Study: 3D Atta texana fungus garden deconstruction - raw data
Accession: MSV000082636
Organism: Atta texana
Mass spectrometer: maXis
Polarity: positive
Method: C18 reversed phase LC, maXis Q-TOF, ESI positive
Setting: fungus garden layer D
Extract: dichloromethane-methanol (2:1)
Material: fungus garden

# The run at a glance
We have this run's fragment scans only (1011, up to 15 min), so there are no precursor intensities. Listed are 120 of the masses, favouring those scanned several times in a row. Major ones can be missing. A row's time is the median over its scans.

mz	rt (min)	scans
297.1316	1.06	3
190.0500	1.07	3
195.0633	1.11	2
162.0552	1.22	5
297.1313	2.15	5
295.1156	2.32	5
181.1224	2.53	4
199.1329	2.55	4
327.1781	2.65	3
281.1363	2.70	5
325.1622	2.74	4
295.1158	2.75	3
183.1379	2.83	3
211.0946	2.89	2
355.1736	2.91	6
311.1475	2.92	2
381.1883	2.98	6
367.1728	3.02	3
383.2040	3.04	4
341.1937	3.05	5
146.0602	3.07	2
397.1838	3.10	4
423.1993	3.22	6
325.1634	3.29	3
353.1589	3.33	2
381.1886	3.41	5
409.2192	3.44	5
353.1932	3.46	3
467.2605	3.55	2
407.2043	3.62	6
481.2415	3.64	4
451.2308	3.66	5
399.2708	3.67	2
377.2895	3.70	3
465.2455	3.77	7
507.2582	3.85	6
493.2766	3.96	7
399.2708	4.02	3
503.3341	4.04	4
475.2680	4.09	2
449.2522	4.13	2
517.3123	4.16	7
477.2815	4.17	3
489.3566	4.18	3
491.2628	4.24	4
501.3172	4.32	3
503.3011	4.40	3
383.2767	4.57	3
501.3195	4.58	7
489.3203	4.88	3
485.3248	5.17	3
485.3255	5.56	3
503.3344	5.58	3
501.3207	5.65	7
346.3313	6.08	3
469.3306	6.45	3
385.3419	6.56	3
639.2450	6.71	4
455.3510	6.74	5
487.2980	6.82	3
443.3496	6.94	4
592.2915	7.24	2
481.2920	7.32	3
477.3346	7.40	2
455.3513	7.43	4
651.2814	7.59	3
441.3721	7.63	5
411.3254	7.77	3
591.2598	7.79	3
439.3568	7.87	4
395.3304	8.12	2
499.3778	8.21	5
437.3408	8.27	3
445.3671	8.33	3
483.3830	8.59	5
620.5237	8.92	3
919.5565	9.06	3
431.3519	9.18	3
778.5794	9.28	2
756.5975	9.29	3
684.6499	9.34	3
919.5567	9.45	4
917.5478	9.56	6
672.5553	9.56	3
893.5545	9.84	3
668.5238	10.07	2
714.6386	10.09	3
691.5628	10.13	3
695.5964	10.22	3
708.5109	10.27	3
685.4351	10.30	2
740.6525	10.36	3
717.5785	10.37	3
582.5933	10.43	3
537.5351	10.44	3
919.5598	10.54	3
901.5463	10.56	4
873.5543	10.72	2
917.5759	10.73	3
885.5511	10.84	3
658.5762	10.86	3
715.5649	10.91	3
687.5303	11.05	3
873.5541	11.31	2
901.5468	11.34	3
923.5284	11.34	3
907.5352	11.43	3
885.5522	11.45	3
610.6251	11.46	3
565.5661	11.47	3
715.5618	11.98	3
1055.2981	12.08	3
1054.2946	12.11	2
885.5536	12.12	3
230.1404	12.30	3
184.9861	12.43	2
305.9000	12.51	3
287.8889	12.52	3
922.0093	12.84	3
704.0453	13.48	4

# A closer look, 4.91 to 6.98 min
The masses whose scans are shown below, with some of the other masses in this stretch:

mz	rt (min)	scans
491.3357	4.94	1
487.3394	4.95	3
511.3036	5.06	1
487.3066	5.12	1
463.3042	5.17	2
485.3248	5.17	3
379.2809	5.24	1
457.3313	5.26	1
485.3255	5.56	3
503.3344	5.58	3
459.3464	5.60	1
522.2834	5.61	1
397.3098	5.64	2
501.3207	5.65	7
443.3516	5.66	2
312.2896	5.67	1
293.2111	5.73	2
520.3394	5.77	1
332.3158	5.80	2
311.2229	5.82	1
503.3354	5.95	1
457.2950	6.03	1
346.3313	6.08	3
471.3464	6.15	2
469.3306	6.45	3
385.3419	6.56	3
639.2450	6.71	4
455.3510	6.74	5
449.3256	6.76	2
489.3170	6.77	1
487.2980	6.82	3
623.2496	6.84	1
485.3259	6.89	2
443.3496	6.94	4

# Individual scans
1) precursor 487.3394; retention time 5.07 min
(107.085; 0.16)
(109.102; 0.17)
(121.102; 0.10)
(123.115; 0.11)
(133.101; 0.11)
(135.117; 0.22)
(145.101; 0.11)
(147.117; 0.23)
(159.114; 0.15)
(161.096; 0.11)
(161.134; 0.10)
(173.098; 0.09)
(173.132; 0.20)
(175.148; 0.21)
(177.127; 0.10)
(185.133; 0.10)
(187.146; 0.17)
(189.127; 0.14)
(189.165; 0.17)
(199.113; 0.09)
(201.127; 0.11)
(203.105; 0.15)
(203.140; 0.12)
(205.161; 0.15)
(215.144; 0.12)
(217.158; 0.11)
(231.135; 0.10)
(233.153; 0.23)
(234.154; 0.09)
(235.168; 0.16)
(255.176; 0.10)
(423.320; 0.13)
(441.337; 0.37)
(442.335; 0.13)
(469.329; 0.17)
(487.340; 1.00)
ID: Ion C30H47O5+, likely [M+H]+ of C30H46O5; structure open. Estimated probability 0.94. Class: Prenol lipids.
Assigned peaks:
107.085 = C8H11+
121.102 = C9H13+
135.117 = C10H15+
145.101 = C11H13+
147.117 = C11H15+
161.096 = C11H13O+
173.132 = C13H17+
175.148 = C13H19+
177.127 = C12H17O+
185.133 = C14H17+
189.127 = C13H17O+
201.127 = C14H17O+
215.144 = C15H19O+
217.158 = C15H21O+
233.153 = C15H21O2+
235.168 = C15H23O2+
441.337 = C29H45O3+ (CH2O2 lost)
469.329 = C30H45O4+ (H2O lost)
487.340 = precursor

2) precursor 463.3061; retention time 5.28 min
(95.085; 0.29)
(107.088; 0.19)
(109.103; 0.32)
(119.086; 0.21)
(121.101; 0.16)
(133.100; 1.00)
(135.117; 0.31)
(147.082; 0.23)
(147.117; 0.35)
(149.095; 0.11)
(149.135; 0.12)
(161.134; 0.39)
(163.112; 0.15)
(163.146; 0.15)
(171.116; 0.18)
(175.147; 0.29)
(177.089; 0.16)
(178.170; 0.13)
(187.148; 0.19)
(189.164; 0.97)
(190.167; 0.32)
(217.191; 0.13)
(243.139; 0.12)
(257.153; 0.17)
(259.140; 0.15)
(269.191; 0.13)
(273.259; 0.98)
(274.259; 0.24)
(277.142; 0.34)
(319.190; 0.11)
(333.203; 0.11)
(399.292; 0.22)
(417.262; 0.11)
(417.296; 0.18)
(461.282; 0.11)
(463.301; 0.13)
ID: Ion formula C27H43O6+; adduct and structure open. Estimated probability 0.99.
Assigned peaks:
95.085 = C7H11+
119.086 = C9H11+
121.101 = C9H13+
135.117 = C10H15+
147.117 = C11H15+
149.095 = C10H13O+
163.112 = C11H15O+
171.116 = C13H15+
175.147 = C13H19+
187.148 = C14H19+
189.164 = C14H21+
243.139 = C16H19O2+
257.153 = C17H21O2+
273.259 = C20H33+
277.142 = C16H21O4+
319.190 = C19H27O4+
417.262 = C25H37O5+ (C2H6O lost)
463.301 = precursor

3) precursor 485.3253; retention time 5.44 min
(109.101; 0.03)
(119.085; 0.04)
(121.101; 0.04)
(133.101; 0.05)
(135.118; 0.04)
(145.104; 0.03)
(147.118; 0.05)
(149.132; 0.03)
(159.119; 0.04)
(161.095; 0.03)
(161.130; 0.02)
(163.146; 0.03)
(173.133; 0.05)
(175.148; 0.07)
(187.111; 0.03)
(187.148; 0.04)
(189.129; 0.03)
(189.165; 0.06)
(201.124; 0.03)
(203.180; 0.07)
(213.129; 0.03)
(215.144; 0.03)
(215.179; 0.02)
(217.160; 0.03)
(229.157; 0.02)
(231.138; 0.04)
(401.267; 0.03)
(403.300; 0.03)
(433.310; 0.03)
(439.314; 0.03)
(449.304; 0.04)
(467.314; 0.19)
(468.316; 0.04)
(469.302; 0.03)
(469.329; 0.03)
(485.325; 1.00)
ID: Ion C30H45O5+, likely [M+H]+ of C30H44O5; structure open. Estimated probability 0.92.
Assigned peaks:
109.101 = C8H13+
119.085 = C9H11+
121.101 = C9H13+
147.118 = C11H15+
149.132 = C11H17+
161.095 = C11H13O+
173.133 = C13H17+
175.148 = C13H19+
187.111 = C13H15O+
187.148 = C14H19+
215.179 = C16H23+
231.138 = C15H19O2+
401.267 = C25H37O4+ (C5H8O lost)
403.300 = C29H39O+
449.304 = C30H41O3+ (2 H2O lost)
467.314 = C30H43O4+ (H2O lost)
485.325 = precursor

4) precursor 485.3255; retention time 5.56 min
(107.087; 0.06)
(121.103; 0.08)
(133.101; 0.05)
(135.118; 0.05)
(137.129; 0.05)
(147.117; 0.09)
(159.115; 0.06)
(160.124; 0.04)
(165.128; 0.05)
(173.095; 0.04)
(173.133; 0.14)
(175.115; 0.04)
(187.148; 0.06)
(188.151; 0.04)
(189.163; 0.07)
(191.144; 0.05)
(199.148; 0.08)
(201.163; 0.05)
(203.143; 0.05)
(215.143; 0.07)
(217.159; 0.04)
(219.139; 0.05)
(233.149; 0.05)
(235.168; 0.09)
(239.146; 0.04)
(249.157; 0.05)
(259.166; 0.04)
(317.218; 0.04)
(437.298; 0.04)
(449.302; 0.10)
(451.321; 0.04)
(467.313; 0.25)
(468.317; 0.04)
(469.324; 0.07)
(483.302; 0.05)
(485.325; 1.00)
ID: Ion formula C30H45O5+; adduct and structure open. Estimated probability 0.99.
Assigned peaks:
147.117 = C11H15+
160.124 = C12H16+•
173.133 = C13H17+
187.148 = C14H19+
189.163 = C14H21+
199.148 = C15H19+
201.163 = C15H21+
203.143 = C14H19O+
215.143 = C15H19O+
217.159 = C15H21O+
219.139 = C14H19O2+
235.168 = C15H23O2+
449.302 = C30H41O3+ (2 H2O lost)
467.313 = C30H43O4+ (H2O lost)
485.325 = precursor

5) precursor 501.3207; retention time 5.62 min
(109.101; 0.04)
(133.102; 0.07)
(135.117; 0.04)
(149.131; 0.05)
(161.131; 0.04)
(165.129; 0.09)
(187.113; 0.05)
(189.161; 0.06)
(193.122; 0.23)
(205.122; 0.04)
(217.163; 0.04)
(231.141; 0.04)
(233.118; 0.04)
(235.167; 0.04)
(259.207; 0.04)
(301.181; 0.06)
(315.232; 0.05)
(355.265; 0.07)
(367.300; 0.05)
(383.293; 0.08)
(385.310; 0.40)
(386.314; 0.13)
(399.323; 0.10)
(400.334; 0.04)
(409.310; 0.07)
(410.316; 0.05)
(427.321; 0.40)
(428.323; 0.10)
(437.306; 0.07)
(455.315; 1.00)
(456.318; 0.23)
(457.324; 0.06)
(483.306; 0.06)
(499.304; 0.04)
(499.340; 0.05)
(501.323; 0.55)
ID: Ion C30H45O6+, likely [M+H]+ of C30H44O6; structure open. Estimated probability 0.96.
Assigned peaks:
109.101 = C8H13+
161.131 = C12H17+
193.122 = C12H17O2+
205.122 = C13H17O2+
259.207 = C18H27O+
301.181 = C19H25O3+
315.232 = C21H31O2+
355.265 = C24H35O2+
367.300 = C26H39O+
383.293 = C26H39O2+
385.310 = C26H41O2+
409.310 = C28H41O2+ (C2H4O4 lost)
427.321 = C28H43O3+ (C2H2O3 lost)
437.306 = C29H41O3+ (CH2O2 + H2O lost)
455.315 = C29H43O4+ (CH2O2 lost)
501.323 = precursor

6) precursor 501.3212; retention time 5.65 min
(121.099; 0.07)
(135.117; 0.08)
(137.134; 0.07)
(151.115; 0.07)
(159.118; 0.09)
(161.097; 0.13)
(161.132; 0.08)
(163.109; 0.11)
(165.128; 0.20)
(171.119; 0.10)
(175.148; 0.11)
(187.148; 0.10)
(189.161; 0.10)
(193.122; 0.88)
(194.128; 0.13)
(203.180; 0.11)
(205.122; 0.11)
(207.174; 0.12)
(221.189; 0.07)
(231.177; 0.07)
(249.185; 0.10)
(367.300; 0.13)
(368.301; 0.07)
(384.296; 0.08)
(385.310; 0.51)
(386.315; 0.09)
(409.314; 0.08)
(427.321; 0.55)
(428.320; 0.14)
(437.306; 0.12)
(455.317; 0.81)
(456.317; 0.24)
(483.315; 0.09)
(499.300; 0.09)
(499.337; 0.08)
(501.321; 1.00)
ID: Ion C30H45O6+, likely [M+H]+ of C30H44O6; structure open. Estimated probability 0.95.
Assigned peaks:
135.117 = C10H15+
161.132 = C12H17+
165.128 = C11H17O+
175.148 = C13H19+
187.148 = C14H19+
193.122 = C12H17O2+
203.180 = C15H23+
205.122 = C13H17O2+
207.174 = C14H23O+
249.185 = C16H25O2+
367.300 = C26H39O+
385.310 = C26H41O2+
427.321 = C28H43O3+ (C2H2O3 lost)
437.306 = C29H41O3+ (CH2O2 + H2O lost)
455.317 = C29H43O4+ (CH2O2 lost)
501.321 = precursor

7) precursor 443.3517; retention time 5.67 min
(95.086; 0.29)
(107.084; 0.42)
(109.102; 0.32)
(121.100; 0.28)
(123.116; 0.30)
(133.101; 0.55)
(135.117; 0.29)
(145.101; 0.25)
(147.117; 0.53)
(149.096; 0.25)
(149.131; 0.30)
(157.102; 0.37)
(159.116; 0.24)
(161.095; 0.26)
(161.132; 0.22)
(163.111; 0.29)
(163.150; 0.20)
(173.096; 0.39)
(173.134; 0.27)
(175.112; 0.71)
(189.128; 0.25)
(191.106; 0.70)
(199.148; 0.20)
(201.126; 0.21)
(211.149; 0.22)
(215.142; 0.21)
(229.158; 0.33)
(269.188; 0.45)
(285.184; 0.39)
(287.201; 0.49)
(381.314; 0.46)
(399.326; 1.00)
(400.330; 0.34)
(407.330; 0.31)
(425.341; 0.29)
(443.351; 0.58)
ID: Ion formula C29H47O3+; adduct and structure open. Estimated probability 1.00. Class: Steroids and steroid derivatives.
Assigned peaks:
95.086 = C7H11+
109.102 = C8H13+
121.100 = C9H13+
123.116 = C9H15+
135.117 = C10H15+
145.101 = C11H13+
147.117 = C11H15+
149.096 = C10H13O+
161.095 = C11H13O+
161.132 = C12H17+
163.111 = C11H15O+
173.096 = C12H13O+
175.112 = C12H15O+
189.128 = C13H17O+
191.106 = C12H15O2+
199.148 = C15H19+
201.126 = C14H17O+
211.149 = C16H19+
215.142 = C15H19O+
229.158 = C16H21O+
269.188 = C19H25O+
285.184 = C19H25O2+
287.201 = C19H27O2+
381.314 = C27H41O+ (C2H6O2 lost)
399.326 = C27H43O2+ (C2H4O lost)
407.330 = C29H43O+ (2 H2O lost)
425.341 = C29H45O2+ (H2O lost)
443.351 = precursor

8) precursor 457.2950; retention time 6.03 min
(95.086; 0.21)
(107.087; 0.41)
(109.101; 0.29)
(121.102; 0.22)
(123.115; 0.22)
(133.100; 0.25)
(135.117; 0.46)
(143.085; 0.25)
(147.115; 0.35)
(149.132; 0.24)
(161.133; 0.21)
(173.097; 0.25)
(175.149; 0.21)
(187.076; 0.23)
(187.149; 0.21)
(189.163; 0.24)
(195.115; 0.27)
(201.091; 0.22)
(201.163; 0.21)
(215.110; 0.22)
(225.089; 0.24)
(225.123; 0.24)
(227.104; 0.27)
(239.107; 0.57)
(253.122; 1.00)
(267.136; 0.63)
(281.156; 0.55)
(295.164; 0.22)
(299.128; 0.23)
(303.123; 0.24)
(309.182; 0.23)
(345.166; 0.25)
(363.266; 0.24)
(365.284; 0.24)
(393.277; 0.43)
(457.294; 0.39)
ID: Ion formula C28H41O5+; adduct and structure open. Estimated probability 0.97.
Assigned peaks:
95.086 = C7H11+
109.101 = C8H13+
135.117 = C10H15+
143.085 = C11H11+
149.132 = C11H17+
161.133 = C12H17+
175.149 = C13H19+
187.076 = C12H11O2+
187.149 = C14H19+
189.163 = C14H21+
201.091 = C13H13O2+
201.163 = C15H21+
239.107 = C16H15O2+
253.122 = C17H17O2+
299.128 = C18H19O4+
303.123 = C17H19O5+
363.266 = C26H35O+ (C2H6O4 lost)
365.284 = C26H37O+ (C2H4O4 lost)
393.277 = C27H37O2+ (CH2O2 + H2O lost)
457.294 = precursor

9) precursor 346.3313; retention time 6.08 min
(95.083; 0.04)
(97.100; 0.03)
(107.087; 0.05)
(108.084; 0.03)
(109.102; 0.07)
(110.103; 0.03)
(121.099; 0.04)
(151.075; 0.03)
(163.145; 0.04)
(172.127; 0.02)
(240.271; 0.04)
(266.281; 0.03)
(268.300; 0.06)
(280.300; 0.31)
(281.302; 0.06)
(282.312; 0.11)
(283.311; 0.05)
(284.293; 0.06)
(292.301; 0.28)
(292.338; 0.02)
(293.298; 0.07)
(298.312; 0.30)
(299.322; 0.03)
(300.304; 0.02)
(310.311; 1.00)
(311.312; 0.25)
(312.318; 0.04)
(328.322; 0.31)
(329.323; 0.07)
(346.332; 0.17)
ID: Ion C20H44NO3+, likely [M+H]+ of C20H43NO3; structure open. Estimated probability 0.97.
Assigned peaks:
109.102 = C8H13+
268.300 = C18H38N+ (C2H6O3 lost)
280.300 = C19H38N+
284.293 = C18H38NO+ (C2H6O2 lost)
292.301 = C20H38N+ (3 H2O lost)
310.311 = C20H40NO+ (2 H2O lost)
328.322 = C20H42NO2+ (H2O lost)
346.332 = precursor

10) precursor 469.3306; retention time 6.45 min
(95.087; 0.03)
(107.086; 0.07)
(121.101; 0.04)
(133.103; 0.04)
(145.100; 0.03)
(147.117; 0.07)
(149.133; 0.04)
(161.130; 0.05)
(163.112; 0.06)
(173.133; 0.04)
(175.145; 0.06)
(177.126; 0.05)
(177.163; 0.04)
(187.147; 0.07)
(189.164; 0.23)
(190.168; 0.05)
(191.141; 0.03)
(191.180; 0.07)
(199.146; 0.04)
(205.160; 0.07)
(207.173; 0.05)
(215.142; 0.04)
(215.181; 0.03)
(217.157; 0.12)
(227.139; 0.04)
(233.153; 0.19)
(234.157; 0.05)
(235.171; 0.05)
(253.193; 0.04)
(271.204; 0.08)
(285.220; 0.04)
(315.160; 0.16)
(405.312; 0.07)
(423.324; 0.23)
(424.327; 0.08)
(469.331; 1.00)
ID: Ion formula C30H45O4+; adduct and structure open. Estimated probability 1.00. Class: Prenol lipids.
Assigned peaks:
107.086 = C8H11+
121.101 = C9H13+
147.117 = C11H15+
149.133 = C11H17+
163.112 = C11H15O+
173.133 = C13H17+
177.126 = C12H17O+
177.163 = C13H21+
187.147 = C14H19+
189.164 = C14H21+
191.180 = C14H23+
215.142 = C15H19O+
233.153 = C15H21O2+
271.204 = C19H27O+
285.220 = C20H29O+
315.160 = C19H23O4+
423.324 = C29H43O2+ (CH2O2 lost)
469.331 = precursor

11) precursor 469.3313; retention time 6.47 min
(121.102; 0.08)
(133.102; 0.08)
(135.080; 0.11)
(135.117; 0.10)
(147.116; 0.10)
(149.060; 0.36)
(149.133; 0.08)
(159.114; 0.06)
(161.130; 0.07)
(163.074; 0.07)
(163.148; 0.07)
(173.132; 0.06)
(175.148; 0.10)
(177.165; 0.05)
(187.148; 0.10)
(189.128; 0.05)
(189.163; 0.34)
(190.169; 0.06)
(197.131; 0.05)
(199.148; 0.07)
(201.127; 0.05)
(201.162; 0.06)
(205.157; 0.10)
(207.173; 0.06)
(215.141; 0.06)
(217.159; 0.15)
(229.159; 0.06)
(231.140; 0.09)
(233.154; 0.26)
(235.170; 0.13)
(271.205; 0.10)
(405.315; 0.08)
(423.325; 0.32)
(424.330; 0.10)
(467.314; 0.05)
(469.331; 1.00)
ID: Ion formula C30H45O4+; adduct and structure open. Estimated probability 1.00. Class: Prenol lipids.
Assigned peaks:
121.102 = C9H13+
135.080 = C9H11O+
135.117 = C10H15+
147.116 = C11H15+
149.060 = C9H9O2+
149.133 = C11H17+
163.148 = C12H19+
173.132 = C13H17+
175.148 = C13H19+
187.148 = C14H19+
189.128 = C13H17O+
189.163 = C14H21+
199.148 = C15H19+
201.127 = C14H17O+
217.159 = C15H21O+
229.159 = C16H21O+
233.154 = C15H21O2+
235.170 = C15H23O2+
271.205 = C19H27O+
405.315 = C29H41O+ (CH2O2 + H2O lost)
423.325 = C29H43O2+ (CH2O2 lost)
469.331 = precursor

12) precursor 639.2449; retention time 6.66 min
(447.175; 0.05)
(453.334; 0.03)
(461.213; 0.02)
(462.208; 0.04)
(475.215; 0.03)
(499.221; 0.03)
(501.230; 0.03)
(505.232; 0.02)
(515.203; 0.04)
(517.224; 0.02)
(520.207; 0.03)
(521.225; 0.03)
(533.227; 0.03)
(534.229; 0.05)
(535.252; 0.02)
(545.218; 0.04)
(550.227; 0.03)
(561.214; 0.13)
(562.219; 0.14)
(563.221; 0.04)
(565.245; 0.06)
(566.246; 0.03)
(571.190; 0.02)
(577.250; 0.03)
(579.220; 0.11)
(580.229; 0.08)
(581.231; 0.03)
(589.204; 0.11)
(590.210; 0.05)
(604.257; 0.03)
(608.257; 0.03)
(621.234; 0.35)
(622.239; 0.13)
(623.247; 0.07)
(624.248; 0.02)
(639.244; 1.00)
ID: Ion C35H35N4O8+, likely [M+H]+ of C35H34N4O8; structure open. Estimated probability 0.93. Class: Tetrapyrroles and derivatives.
Assigned peaks:
461.213 = C32H29O3+
515.203 = C29H29N3O6+•
520.207 = C28H30N3O7+
534.229 = C34H32NO5+
561.214 = C33H29N4O5+ (C2H6O3 lost)
562.219 = C30H32N3O8+ (C5H3N lost)
565.245 = C33H33N4O5+ (C2H2O3 lost)
579.220 = C33H31N4O6+ (C2H4O2 lost)
580.229 = C33H32N4O6+•
621.234 = C35H33N4O7+ (H2O lost)
639.244 = precursor

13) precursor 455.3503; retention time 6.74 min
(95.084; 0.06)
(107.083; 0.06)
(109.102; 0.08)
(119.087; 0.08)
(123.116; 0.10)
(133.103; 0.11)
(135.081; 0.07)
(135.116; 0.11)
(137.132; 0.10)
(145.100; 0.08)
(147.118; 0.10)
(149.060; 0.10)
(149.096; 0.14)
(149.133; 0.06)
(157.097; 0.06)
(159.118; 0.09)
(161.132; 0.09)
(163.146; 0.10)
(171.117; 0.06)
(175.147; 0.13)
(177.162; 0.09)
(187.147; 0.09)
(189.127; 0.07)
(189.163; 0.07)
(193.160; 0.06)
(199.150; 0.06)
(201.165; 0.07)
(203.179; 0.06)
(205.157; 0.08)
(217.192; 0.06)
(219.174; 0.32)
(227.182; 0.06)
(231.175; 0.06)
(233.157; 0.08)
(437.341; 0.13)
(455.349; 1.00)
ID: Ion formula C30H47O3+; adduct and structure open. Estimated probability 1.00. Class: Prenol lipids.
Assigned peaks:
123.116 = C9H15+
135.081 = C9H11O+
137.132 = C10H17+
145.100 = C11H13+
149.060 = C9H9O2+
149.096 = C10H13O+
149.133 = C11H17+
159.118 = C12H15+
161.132 = C12H17+
171.117 = C13H15+
189.127 = C13H17O+
189.163 = C14H21+
201.165 = C15H21+
203.179 = C15H23+
219.174 = C15H23O+
231.175 = C16H23O+
437.341 = C30H45O2+ (H2O lost)
455.349 = precursor

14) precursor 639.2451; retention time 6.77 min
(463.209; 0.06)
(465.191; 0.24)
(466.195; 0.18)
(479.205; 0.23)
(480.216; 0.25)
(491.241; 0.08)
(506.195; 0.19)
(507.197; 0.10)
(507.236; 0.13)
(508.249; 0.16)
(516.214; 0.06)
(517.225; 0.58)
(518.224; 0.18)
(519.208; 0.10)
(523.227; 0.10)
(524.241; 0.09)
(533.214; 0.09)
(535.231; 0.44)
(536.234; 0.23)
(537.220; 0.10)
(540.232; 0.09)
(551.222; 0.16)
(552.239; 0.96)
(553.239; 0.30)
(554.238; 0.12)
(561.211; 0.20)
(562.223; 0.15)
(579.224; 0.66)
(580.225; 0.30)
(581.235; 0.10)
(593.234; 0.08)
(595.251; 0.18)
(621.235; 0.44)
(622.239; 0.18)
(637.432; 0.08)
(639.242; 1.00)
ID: Ion C35H35N4O8+, likely [M+H]+ of C35H34N4O8; structure open. Estimated probability 0.96. Class: Tetrapyrroles and derivatives.
Assigned peaks:
466.195 = C25H28N3O6+
479.205 = C28H31O7+
480.216 = C31H30NO4+
506.195 = C32H28NO5+
507.197 = C27H29N3O7+•
508.249 = C33H34NO4+
517.225 = C32H29N4O3+
524.241 = C33H34NO5+
533.214 = C31H33O8+
552.239 = C34H34NO6+ (CHN3O2 lost)
554.238 = C33H34N2O6+•
561.211 = C33H29N4O5+ (C2H6O3 lost)
579.224 = C33H31N4O6+ (C2H4O2 lost)
621.235 = C35H33N4O7+ (H2O lost)
639.242 = precursor

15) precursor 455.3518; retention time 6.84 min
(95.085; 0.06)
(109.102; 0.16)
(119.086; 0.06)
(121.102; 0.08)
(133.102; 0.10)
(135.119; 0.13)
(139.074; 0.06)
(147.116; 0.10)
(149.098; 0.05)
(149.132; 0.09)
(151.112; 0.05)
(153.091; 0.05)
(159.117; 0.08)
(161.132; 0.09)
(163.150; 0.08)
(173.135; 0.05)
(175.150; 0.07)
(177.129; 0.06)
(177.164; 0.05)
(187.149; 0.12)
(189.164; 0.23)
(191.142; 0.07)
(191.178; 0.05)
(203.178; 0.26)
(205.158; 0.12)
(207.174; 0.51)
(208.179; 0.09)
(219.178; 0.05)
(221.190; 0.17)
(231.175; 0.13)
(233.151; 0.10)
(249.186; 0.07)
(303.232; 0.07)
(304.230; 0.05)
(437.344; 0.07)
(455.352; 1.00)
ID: Ion C30H47O3+, likely [M+H]+ of C30H46O3; structure open. Estimated probability 0.95. Class: Prenol lipids.
Assigned peaks:
95.085 = C7H11+
109.102 = C8H13+
119.086 = C9H11+
121.102 = C9H13+
147.116 = C11H15+
149.132 = C11H17+
151.112 = C10H15O+
153.091 = C9H13O2+
159.117 = C12H15+
161.132 = C12H17+
177.164 = C13H21+
187.149 = C14H19+
189.164 = C14H21+
203.178 = C15H23+
205.158 = C14H21O+
207.174 = C14H23O+
221.190 = C15H25O+
249.186 = C16H25O2+
303.232 = C20H31O2+
455.352 = precursor

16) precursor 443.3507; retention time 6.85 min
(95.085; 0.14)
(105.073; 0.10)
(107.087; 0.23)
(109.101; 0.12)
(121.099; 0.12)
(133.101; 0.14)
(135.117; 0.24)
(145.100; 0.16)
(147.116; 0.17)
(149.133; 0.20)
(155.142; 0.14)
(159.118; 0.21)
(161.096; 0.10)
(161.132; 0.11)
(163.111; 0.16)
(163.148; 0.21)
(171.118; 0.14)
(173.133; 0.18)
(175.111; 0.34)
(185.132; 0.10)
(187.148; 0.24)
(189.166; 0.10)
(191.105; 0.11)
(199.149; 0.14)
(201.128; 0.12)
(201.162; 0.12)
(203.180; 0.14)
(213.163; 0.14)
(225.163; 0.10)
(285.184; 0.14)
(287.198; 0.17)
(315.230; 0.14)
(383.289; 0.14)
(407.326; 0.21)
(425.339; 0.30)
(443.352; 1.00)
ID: Ion formula probably C29H47O3+. Estimated probability 0.77.
Assigned peaks:
95.085 = C7H11+
109.101 = C8H13+
135.117 = C10H15+
145.100 = C11H13+
147.116 = C11H15+
149.133 = C11H17+
155.142 = C10H19O+
161.096 = C11H13O+
161.132 = C12H17+
163.111 = C11H15O+
163.148 = C12H19+
173.133 = C13H17+
175.111 = C12H15O+
185.132 = C14H17+
187.148 = C14H19+
199.149 = C15H19+
201.128 = C14H17O+
203.180 = C15H23+
213.163 = C16H21+
225.163 = C17H21+
285.184 = C19H25O2+
315.230 = C21H31O2+
425.339 = C29H45O2+ (H2O lost)
443.352 = precursor

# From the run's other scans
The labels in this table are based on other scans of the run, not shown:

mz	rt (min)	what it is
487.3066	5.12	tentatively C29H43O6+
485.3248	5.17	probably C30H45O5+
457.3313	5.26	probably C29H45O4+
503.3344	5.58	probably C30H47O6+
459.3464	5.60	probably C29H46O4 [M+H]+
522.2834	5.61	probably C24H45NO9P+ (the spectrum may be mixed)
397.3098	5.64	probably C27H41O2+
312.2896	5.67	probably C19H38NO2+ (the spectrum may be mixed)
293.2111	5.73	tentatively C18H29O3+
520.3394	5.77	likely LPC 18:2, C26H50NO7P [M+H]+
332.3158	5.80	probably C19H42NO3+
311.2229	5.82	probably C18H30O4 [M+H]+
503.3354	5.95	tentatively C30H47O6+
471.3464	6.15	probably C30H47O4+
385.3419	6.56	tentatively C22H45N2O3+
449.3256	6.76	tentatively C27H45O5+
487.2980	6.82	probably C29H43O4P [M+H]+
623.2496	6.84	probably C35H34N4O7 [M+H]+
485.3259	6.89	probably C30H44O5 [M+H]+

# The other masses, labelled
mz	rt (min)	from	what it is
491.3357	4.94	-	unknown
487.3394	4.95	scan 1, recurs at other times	probably C30H46O5 [M+H]+ (perhaps background, or a peak's tail)
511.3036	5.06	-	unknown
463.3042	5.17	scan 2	C27H43O6+
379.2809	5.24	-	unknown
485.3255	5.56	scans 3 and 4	probably C30H44O5 [M+H]+
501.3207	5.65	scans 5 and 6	probably C30H44O6 [M+H]+
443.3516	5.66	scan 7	C29H47O3+
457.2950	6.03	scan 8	C28H41O5+
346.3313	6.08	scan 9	probably C20H43NO3 [M+H]+
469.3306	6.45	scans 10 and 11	C30H45O4+
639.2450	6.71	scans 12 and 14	probably C35H34N4O8 [M+H]+
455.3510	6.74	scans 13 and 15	probably C30H46O3 [M+H]+
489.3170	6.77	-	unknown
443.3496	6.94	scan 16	tentatively C29H47O3+